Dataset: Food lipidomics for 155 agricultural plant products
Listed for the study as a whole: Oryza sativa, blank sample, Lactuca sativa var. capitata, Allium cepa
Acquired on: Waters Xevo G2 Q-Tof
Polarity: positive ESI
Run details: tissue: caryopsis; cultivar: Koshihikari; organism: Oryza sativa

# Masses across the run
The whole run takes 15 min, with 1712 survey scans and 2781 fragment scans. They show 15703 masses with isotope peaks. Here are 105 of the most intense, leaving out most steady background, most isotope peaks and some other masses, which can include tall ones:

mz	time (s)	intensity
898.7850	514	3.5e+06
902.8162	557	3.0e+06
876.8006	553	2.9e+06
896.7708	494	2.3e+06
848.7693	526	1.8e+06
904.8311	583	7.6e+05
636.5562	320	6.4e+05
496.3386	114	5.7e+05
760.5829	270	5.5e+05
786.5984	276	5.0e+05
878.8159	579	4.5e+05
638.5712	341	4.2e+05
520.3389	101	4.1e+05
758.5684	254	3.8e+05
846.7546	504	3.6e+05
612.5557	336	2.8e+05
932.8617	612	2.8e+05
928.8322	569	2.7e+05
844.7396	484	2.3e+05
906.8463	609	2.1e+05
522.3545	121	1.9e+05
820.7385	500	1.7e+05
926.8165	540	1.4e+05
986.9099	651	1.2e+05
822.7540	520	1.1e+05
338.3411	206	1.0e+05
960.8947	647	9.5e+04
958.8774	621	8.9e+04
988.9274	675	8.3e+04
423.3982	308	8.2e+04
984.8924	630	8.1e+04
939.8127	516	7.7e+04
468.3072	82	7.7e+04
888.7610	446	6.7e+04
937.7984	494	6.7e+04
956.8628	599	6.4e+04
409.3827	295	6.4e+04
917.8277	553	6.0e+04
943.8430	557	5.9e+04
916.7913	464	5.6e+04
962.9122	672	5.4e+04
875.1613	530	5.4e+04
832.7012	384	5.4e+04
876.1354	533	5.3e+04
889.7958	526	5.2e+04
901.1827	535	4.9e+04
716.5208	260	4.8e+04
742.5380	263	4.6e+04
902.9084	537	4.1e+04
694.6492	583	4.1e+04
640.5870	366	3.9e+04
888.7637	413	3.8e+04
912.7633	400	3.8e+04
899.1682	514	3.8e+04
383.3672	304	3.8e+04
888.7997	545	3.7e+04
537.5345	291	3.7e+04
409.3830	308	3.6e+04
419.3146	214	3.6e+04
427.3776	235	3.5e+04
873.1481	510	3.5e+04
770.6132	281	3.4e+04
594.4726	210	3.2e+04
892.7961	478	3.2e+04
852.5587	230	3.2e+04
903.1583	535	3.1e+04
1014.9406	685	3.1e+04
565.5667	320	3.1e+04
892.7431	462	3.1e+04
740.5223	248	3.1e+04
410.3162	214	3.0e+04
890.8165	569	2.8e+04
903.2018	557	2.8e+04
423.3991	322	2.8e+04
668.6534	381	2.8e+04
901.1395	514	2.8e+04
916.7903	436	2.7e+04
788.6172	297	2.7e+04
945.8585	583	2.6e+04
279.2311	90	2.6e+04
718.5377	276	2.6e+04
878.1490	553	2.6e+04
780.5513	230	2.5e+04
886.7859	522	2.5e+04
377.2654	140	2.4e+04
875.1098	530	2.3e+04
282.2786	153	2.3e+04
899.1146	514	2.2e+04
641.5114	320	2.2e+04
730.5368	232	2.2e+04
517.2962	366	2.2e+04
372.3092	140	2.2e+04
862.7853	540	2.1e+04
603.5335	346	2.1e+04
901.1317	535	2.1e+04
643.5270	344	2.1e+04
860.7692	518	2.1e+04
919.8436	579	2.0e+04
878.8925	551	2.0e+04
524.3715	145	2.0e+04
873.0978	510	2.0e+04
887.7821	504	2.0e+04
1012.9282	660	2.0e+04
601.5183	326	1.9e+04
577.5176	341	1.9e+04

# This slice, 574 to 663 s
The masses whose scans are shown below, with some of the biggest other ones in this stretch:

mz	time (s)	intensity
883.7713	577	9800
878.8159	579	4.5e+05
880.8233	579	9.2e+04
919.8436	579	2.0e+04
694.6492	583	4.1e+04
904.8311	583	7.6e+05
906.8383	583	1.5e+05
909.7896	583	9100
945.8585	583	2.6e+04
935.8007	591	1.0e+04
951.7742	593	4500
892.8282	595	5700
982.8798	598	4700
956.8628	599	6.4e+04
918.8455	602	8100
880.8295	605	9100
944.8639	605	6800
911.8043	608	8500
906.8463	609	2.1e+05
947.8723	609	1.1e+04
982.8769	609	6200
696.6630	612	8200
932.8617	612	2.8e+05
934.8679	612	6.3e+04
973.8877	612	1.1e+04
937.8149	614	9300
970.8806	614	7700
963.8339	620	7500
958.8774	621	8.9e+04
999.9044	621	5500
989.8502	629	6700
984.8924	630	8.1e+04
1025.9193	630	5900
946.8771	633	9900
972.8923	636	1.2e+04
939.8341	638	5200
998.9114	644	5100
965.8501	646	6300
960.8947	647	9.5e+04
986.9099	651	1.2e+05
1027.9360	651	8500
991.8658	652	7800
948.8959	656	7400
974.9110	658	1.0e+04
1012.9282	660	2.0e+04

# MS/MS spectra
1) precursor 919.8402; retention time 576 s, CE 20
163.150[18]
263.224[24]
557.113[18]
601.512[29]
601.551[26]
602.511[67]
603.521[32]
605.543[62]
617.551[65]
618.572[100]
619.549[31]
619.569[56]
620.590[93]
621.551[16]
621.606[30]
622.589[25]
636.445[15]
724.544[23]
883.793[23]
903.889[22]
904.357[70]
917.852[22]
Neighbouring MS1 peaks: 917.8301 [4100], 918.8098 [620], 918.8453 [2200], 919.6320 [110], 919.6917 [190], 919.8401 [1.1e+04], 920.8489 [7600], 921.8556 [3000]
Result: The ion is C57H111N2O6+. This ion alone may not settle the call.

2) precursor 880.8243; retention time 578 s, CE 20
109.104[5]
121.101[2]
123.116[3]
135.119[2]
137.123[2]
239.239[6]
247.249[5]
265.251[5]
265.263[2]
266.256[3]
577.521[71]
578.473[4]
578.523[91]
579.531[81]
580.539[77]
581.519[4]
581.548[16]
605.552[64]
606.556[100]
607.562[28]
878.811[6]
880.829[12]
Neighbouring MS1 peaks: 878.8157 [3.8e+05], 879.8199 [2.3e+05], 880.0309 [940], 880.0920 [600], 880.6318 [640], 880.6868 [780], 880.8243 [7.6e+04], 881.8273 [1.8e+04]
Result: The ion is C55H108NO6+. The selected precursor is its M+2 isotope peak.

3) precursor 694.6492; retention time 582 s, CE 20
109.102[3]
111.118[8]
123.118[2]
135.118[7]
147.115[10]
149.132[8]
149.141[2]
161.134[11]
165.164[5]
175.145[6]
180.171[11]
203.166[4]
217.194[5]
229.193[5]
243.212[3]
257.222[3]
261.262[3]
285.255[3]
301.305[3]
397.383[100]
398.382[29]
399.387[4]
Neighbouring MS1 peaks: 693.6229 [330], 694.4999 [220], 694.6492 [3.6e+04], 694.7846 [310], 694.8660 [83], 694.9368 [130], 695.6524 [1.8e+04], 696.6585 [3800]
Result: Tentatively SE 29:1/18:2, CCCCCC=CCC=CCCCCCCCC(=O)OC1CCC2(C)C(=CCC3C2CCC2(C)C(C(C)CCC(CC)C(C)C)CCC32)C1 or a related isomer (C47H80O2, [M+NH4]+). Class: Steroids and steroid derivatives. This scan alone may not settle the call.
Peak assignments: 149.132 C11H17+; 165.164 C12H21+; 397.383 C29H49+
Candidates for C47H80O2 [M+NH4]+, with the chance of each: SE 29:1/18:2, CCCCCC=CCC=CCCCCCCCC(=O)OC1CCC2(C)C(=CCC3C2CCC2(C)C(C(C)CCC(CC)C(C)C)CCC32)C1 (0.19); CCCCCCC=CC=CCCCCCCCC(=O)OC1CCC2(C)C(=CCC3C2CCC2(C)C(C(C)CCC(CC)C(C)C)CCC32)C1 (0.11); CC=C(CCC(C)C1CCC2C3CC=C4CC(OC(=O)CCCCCCCC=CCCCCCCCC)CCC4(C)C3CCC12C)C(C)C (0.08); CCCCCCCCCC=CCCCCCCCC(=O)OC1CCC2(C)C(=CCC3C2CCC2(C)C(C(C)C=CC(C)C(C)C)CCC32)C1 (0.06); other (0.56)

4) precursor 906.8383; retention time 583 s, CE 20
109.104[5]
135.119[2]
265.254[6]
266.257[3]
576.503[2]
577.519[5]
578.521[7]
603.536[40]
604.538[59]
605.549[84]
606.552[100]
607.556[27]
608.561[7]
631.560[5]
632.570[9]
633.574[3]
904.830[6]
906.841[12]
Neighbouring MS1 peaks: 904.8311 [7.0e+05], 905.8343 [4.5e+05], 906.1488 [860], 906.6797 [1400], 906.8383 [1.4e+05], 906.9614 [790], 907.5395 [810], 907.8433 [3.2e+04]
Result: The ion is C57H110NO6+. The selected precursor is its M+2 isotope peak.

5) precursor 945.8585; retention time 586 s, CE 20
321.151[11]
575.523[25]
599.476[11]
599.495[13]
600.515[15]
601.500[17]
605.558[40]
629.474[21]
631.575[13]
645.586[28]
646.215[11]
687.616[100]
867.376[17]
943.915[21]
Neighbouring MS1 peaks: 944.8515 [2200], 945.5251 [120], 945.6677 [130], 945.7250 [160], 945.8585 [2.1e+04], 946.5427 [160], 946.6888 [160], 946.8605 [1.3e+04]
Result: The ion is C59H113N2O6+. This ion alone may not settle the call.

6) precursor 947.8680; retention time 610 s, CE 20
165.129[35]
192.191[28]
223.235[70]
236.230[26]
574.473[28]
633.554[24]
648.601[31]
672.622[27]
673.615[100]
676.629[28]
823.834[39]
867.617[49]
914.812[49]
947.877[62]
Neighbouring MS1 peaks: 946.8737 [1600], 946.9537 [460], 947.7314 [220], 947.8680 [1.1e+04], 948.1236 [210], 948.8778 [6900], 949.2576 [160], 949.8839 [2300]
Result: Tentative composition C59H115N2O6+. This ion alone may not settle the call.

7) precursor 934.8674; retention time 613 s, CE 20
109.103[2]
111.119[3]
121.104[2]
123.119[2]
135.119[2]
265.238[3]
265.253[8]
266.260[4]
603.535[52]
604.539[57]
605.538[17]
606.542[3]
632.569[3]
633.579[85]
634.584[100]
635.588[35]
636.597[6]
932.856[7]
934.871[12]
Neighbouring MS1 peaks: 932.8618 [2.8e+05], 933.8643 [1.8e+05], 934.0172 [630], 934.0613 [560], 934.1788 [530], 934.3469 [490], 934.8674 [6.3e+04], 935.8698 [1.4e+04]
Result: The ion is C59H114NO6+. The selected precursor is its M+2 isotope peak.

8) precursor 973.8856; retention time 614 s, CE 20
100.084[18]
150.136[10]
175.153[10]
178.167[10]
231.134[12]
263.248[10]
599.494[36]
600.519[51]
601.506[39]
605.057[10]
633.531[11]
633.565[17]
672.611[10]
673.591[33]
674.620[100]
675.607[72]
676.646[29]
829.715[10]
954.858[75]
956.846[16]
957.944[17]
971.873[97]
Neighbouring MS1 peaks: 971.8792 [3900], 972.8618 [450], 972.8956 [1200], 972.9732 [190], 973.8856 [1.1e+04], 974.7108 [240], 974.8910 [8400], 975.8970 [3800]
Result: Tentative composition C61H117N2O6+. This ion alone may not settle the call.
Peak assignments: 231.134 C10H19N2O4+; 263.248 C17H31N2+; 600.519 C35H70NO6+; 601.506 C38H67NO4+•; 633.531 C39H71NO5+•; 672.611 C40H82NO6+; 673.591 C42H77N2O4+; 675.607 C42H79N2O4+; 829.715 C52H95NO6+•

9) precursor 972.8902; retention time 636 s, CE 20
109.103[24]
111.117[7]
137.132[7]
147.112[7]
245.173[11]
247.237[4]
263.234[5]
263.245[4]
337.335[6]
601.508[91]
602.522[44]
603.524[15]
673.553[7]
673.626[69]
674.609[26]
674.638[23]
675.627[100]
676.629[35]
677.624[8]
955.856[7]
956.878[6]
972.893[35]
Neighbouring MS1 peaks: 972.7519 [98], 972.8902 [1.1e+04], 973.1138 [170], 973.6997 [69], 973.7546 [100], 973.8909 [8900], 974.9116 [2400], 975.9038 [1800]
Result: The ion is C62H118NO6+. Class: Glycerolipids. This scan alone may not settle the call.
Peak assignments: 111.117 C8H15+; 137.132 C10H17+; 601.508 C38H67NO4+•; 674.609 C43H80NO4+; 675.627 C44H83O4+; 972.893 C62H118NO6+ precursor

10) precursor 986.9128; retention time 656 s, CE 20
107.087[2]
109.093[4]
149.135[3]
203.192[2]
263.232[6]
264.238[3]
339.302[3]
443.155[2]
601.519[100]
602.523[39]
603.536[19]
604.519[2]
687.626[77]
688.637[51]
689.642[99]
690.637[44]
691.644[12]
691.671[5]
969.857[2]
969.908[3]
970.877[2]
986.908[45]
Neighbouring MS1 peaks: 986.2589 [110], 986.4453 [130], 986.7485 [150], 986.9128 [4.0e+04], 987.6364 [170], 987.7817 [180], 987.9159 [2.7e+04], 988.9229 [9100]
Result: The ion is C63H120NO6+. Class: Glycerolipids.
Peak assignments: 601.519 C39H69O4+; 603.536 C39H71O4+; 687.626 C45H83O4+; 688.637 C45H84O4+•; 689.642 C45H85O4+; 690.637 C44H84NO4+; 986.908 C63H120NO6+ precursor

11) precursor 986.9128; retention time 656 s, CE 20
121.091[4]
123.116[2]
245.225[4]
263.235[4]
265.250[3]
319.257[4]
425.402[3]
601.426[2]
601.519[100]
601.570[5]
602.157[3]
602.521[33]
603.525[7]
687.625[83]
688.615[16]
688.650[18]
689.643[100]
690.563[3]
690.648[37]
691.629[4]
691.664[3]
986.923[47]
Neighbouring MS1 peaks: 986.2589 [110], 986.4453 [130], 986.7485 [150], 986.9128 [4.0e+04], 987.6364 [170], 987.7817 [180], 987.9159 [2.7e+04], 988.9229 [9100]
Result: triacylglycerol; TG 60:3; C63H116O6; [M+NH4]+.
Peak assignments: 601.519 C39H69O4+; 687.625 C45H83O4+; 689.643 C45H85O4+

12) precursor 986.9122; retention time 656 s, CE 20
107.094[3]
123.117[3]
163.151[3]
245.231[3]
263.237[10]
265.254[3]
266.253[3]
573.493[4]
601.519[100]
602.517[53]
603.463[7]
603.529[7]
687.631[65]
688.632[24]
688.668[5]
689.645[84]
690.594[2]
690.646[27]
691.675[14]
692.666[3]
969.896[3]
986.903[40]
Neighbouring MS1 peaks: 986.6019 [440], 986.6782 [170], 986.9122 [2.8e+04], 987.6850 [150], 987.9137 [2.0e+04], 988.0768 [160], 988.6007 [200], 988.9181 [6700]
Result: The ion is C63H120NO6+. Class: Glycerolipids.
Peak assignments: 263.237 C18H31O+; 601.519 C39H69O4+; 602.517 C38H68NO4+; 687.631 C45H83O4+; 689.645 C45H85O4+; 986.903 C63H120NO6+ precursor

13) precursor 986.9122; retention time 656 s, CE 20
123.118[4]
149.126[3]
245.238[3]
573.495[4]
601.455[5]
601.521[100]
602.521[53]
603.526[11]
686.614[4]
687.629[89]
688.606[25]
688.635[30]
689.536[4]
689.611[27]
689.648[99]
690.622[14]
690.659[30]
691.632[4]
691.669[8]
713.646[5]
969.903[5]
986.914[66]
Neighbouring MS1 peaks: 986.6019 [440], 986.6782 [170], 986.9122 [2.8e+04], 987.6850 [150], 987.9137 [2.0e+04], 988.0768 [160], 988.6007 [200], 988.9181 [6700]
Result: triacylglycerol; TG 60:3; C63H116O6; [M+NH4]+. Sum composition; the individual chains are not resolved.
Peak assignments: 601.521 C39H69O4+; 687.629 C45H83O4+; 689.611 C44H81O5+; 689.648 C45H85O4+; 713.646 C47H85O4+; 986.914 C63H120NO6+ precursor

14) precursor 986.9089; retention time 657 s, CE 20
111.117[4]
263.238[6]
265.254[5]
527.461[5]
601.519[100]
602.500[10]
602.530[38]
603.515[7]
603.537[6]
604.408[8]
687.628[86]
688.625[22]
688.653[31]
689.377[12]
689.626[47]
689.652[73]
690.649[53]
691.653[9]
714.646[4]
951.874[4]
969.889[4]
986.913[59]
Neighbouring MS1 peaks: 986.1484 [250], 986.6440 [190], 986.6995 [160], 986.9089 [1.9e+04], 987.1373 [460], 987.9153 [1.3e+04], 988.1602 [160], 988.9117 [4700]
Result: The ion is C63H120NO6+. Class: Glycerolipids.
Peak assignments: 111.117 C8H15+; 263.238 C18H31O+; 265.254 C18H33O+; 601.519 C39H69O4+; 602.530 C39H70O4+•; 603.537 C39H71O4+; 687.628 C45H83O4+; 688.625 C44H82NO4+; 986.913 C63H120NO6+ precursor

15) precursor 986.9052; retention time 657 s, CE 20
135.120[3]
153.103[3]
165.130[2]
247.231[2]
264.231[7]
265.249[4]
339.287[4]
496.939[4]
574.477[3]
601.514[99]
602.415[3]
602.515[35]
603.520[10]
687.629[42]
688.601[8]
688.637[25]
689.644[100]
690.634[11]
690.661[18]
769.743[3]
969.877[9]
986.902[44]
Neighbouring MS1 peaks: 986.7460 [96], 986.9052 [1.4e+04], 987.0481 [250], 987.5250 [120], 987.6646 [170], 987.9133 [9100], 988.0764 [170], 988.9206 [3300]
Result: The ion is C63H120NO6+. Class: Glycerolipids.
Peak assignments: 264.231 C17H30NO+; 602.515 C38H68NO4+; 687.629 C45H83O4+; 688.637 C45H84O4+•; 689.644 C45H85O4+; 986.902 C63H120NO6+ precursor

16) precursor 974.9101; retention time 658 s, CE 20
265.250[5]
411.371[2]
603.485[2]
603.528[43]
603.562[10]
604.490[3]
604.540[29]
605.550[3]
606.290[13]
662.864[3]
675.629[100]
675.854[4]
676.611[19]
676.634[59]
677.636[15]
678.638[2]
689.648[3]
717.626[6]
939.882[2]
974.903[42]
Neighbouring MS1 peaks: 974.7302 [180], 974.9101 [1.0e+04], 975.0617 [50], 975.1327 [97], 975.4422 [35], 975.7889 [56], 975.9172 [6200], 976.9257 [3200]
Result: Ion C62H120NO6+, likely [M+NH4]+ of C62H116O6; structure open. Class: Glycerolipids.
Peak assignments: 604.540 C39H72O4+•; 675.629 C44H83O4+; 974.903 C62H120NO6+ precursor

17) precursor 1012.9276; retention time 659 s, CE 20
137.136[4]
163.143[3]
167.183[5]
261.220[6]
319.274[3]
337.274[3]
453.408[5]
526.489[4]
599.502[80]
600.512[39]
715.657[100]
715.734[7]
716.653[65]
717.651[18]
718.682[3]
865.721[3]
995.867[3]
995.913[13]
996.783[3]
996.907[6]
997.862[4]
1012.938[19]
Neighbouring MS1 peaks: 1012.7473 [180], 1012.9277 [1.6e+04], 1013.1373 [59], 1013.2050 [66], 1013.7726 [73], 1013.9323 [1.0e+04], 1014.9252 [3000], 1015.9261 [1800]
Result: The ion is C65H122NO6+. Class: Glycerolipids.
Peak assignments: 261.220 C18H29O+; 453.408 C32H53O+; 599.502 C39H67O4+; 600.512 C39H68O4+•; 715.657 C47H87O4+; 715.734 C49H95O2+; 716.653 C46H86NO4+; 1012.938 C65H122NO6+ precursor

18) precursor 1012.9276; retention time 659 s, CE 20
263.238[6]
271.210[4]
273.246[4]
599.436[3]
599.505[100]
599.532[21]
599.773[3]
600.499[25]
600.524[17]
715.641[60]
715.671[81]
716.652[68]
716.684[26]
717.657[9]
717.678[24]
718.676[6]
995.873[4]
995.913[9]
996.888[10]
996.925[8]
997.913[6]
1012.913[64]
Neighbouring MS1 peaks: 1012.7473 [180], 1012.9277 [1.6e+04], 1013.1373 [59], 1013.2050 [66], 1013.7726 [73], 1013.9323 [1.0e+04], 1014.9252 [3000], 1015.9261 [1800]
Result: The ion is C65H122NO6+. Class: Glycerolipids.
Peak assignments: 263.238 C18H31O+; 599.505 C39H67O4+; 600.499 C38H66NO4+; 716.652 C46H86NO4+; 717.678 C47H89O4+

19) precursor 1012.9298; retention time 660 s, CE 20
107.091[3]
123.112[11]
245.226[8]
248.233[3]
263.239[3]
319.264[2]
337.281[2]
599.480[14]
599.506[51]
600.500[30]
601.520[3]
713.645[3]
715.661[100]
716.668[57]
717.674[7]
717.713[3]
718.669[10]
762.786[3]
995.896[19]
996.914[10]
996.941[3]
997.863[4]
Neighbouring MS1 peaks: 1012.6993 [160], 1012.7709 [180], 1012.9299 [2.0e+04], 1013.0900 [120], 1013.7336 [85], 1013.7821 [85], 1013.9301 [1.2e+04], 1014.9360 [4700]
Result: The ion is C65H122NO6+. Class: Glycerolipids.
Peak assignments: 245.226 C18H29+; 599.506 C39H67O4+; 600.500 C38H66NO4+; 715.661 C47H87O4+; 716.668 C47H88O4+•; 718.669 C46H88NO4+; 995.896 C65H119O6+

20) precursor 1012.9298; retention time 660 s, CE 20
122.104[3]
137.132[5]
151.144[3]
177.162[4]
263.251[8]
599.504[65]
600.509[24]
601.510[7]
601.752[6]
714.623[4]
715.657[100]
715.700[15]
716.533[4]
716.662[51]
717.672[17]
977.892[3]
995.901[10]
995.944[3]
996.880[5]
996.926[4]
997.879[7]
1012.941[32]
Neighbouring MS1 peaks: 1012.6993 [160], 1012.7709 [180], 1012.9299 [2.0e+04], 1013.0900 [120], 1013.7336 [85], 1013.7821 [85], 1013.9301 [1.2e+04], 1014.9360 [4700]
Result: triacylglycerol; TG 62:4; C65H118O6; [M+NH4]+.
Peak assignments: 137.132 C10H17+; 599.504 C39H67O4+; 715.657 C47H87O4+; 715.700 C48H91O3+; 717.672 C47H89O4+; 995.901 C65H119O6+

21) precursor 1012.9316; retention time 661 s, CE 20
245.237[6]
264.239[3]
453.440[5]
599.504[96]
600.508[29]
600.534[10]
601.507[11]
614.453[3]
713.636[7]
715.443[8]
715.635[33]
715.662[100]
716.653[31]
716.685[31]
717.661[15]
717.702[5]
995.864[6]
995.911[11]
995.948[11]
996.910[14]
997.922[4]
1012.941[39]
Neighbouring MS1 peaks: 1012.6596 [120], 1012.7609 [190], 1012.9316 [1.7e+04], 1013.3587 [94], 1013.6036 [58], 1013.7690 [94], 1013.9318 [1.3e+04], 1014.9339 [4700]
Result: The ion is C65H122NO6+. Class: Glycerolipids.
Peak assignments: 599.504 C39H67O4+; 600.534 C39H70NO3+; 715.662 C47H87O4+; 716.653 C46H86NO4+; 717.661 C46H87NO4+•; 996.910 C65H120O6+•

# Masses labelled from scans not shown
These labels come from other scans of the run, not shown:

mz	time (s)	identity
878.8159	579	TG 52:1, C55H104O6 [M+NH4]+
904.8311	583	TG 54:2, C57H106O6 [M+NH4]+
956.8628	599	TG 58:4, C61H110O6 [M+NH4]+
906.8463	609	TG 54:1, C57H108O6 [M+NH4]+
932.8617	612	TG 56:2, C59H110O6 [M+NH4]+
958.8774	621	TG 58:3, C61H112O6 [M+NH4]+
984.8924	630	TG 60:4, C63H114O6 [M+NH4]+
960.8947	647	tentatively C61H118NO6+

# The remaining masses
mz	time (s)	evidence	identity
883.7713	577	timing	probably [M+Na]+ of the molecule that gives 878.8159 (TG 52:1)
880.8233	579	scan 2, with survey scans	probably an isotope peak of 878.8159
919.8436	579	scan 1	probably C57H111N2O6+
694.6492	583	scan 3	tentatively SE 29:1/18:2 or an isomer, C47H80O2 [M+NH4]+
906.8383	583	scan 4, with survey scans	probably an isotope peak of 904.8311
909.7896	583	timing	probably [M+Na]+ of the molecule that gives 904.8311 (TG 54:2)
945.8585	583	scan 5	probably C59H113N2O6+
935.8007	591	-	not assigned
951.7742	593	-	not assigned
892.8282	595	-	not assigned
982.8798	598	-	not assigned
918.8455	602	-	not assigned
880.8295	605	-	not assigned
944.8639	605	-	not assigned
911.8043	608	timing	probably [M+Na]+ of the molecule that gives 906.8463 (TG 54:1)
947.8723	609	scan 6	tentatively C59H115N2O6+
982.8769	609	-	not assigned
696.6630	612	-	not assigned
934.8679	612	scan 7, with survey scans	probably an isotope peak of 932.8617
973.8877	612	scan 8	tentatively C61H117N2O6+
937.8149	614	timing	probably [M+Na]+ of the molecule that gives 932.8617 (TG 56:2)
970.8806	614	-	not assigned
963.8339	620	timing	probably [M+Na]+ of the molecule that gives 958.8774 (TG 58:3)
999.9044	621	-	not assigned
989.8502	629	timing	probably [M+Na]+ of the molecule that gives 984.8924 (TG 60:4)
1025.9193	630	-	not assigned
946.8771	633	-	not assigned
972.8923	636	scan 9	probably C62H118NO6+
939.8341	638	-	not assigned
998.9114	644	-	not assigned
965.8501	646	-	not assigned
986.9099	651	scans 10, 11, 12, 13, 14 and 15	TG 60:3, C63H116O6 [M+NH4]+
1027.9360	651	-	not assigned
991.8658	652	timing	probably [M+Na]+ of the molecule that gives 986.9099 (TG 60:3)
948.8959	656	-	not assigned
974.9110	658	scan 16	probably C62H116O6 [M+NH4]+
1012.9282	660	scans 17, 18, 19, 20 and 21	TG 62:4, C65H118O6 [M+NH4]+

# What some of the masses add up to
- At 579 s, 2 masses probably come from one molecule, TG 52:1 (C55H104O6): 878.8159 [M+NH4]+ and 883.7713 [M+Na]+.
- At 583 s, 2 masses probably come from one molecule, TG 54:2 (C57H106O6): 904.8311 [M+NH4]+ and 909.7896 [M+Na]+.
- At 609 s, 2 masses probably come from one molecule, TG 54:1 (C57H108O6): 906.8463 [M+NH4]+ and 911.8043 [M+Na]+.
- At 612 s, 2 masses probably come from one molecule, TG 56:2 (C59H110O6): 932.8617 [M+NH4]+ and 937.8149 [M+Na]+.
- At 621 s, 2 masses probably come from one molecule, TG 58:3 (C61H112O6): 958.8774 [M+NH4]+ and 963.8339 [M+Na]+.
- At 630 s, 2 masses probably come from one molecule, TG 60:4 (C63H114O6): 984.8924 [M+NH4]+ and 989.8502 [M+Na]+.
- At 651 s, 2 masses probably come from one molecule, TG 60:3 (C63H116O6): 986.9099 [M+NH4]+ and 991.8658 [M+Na]+.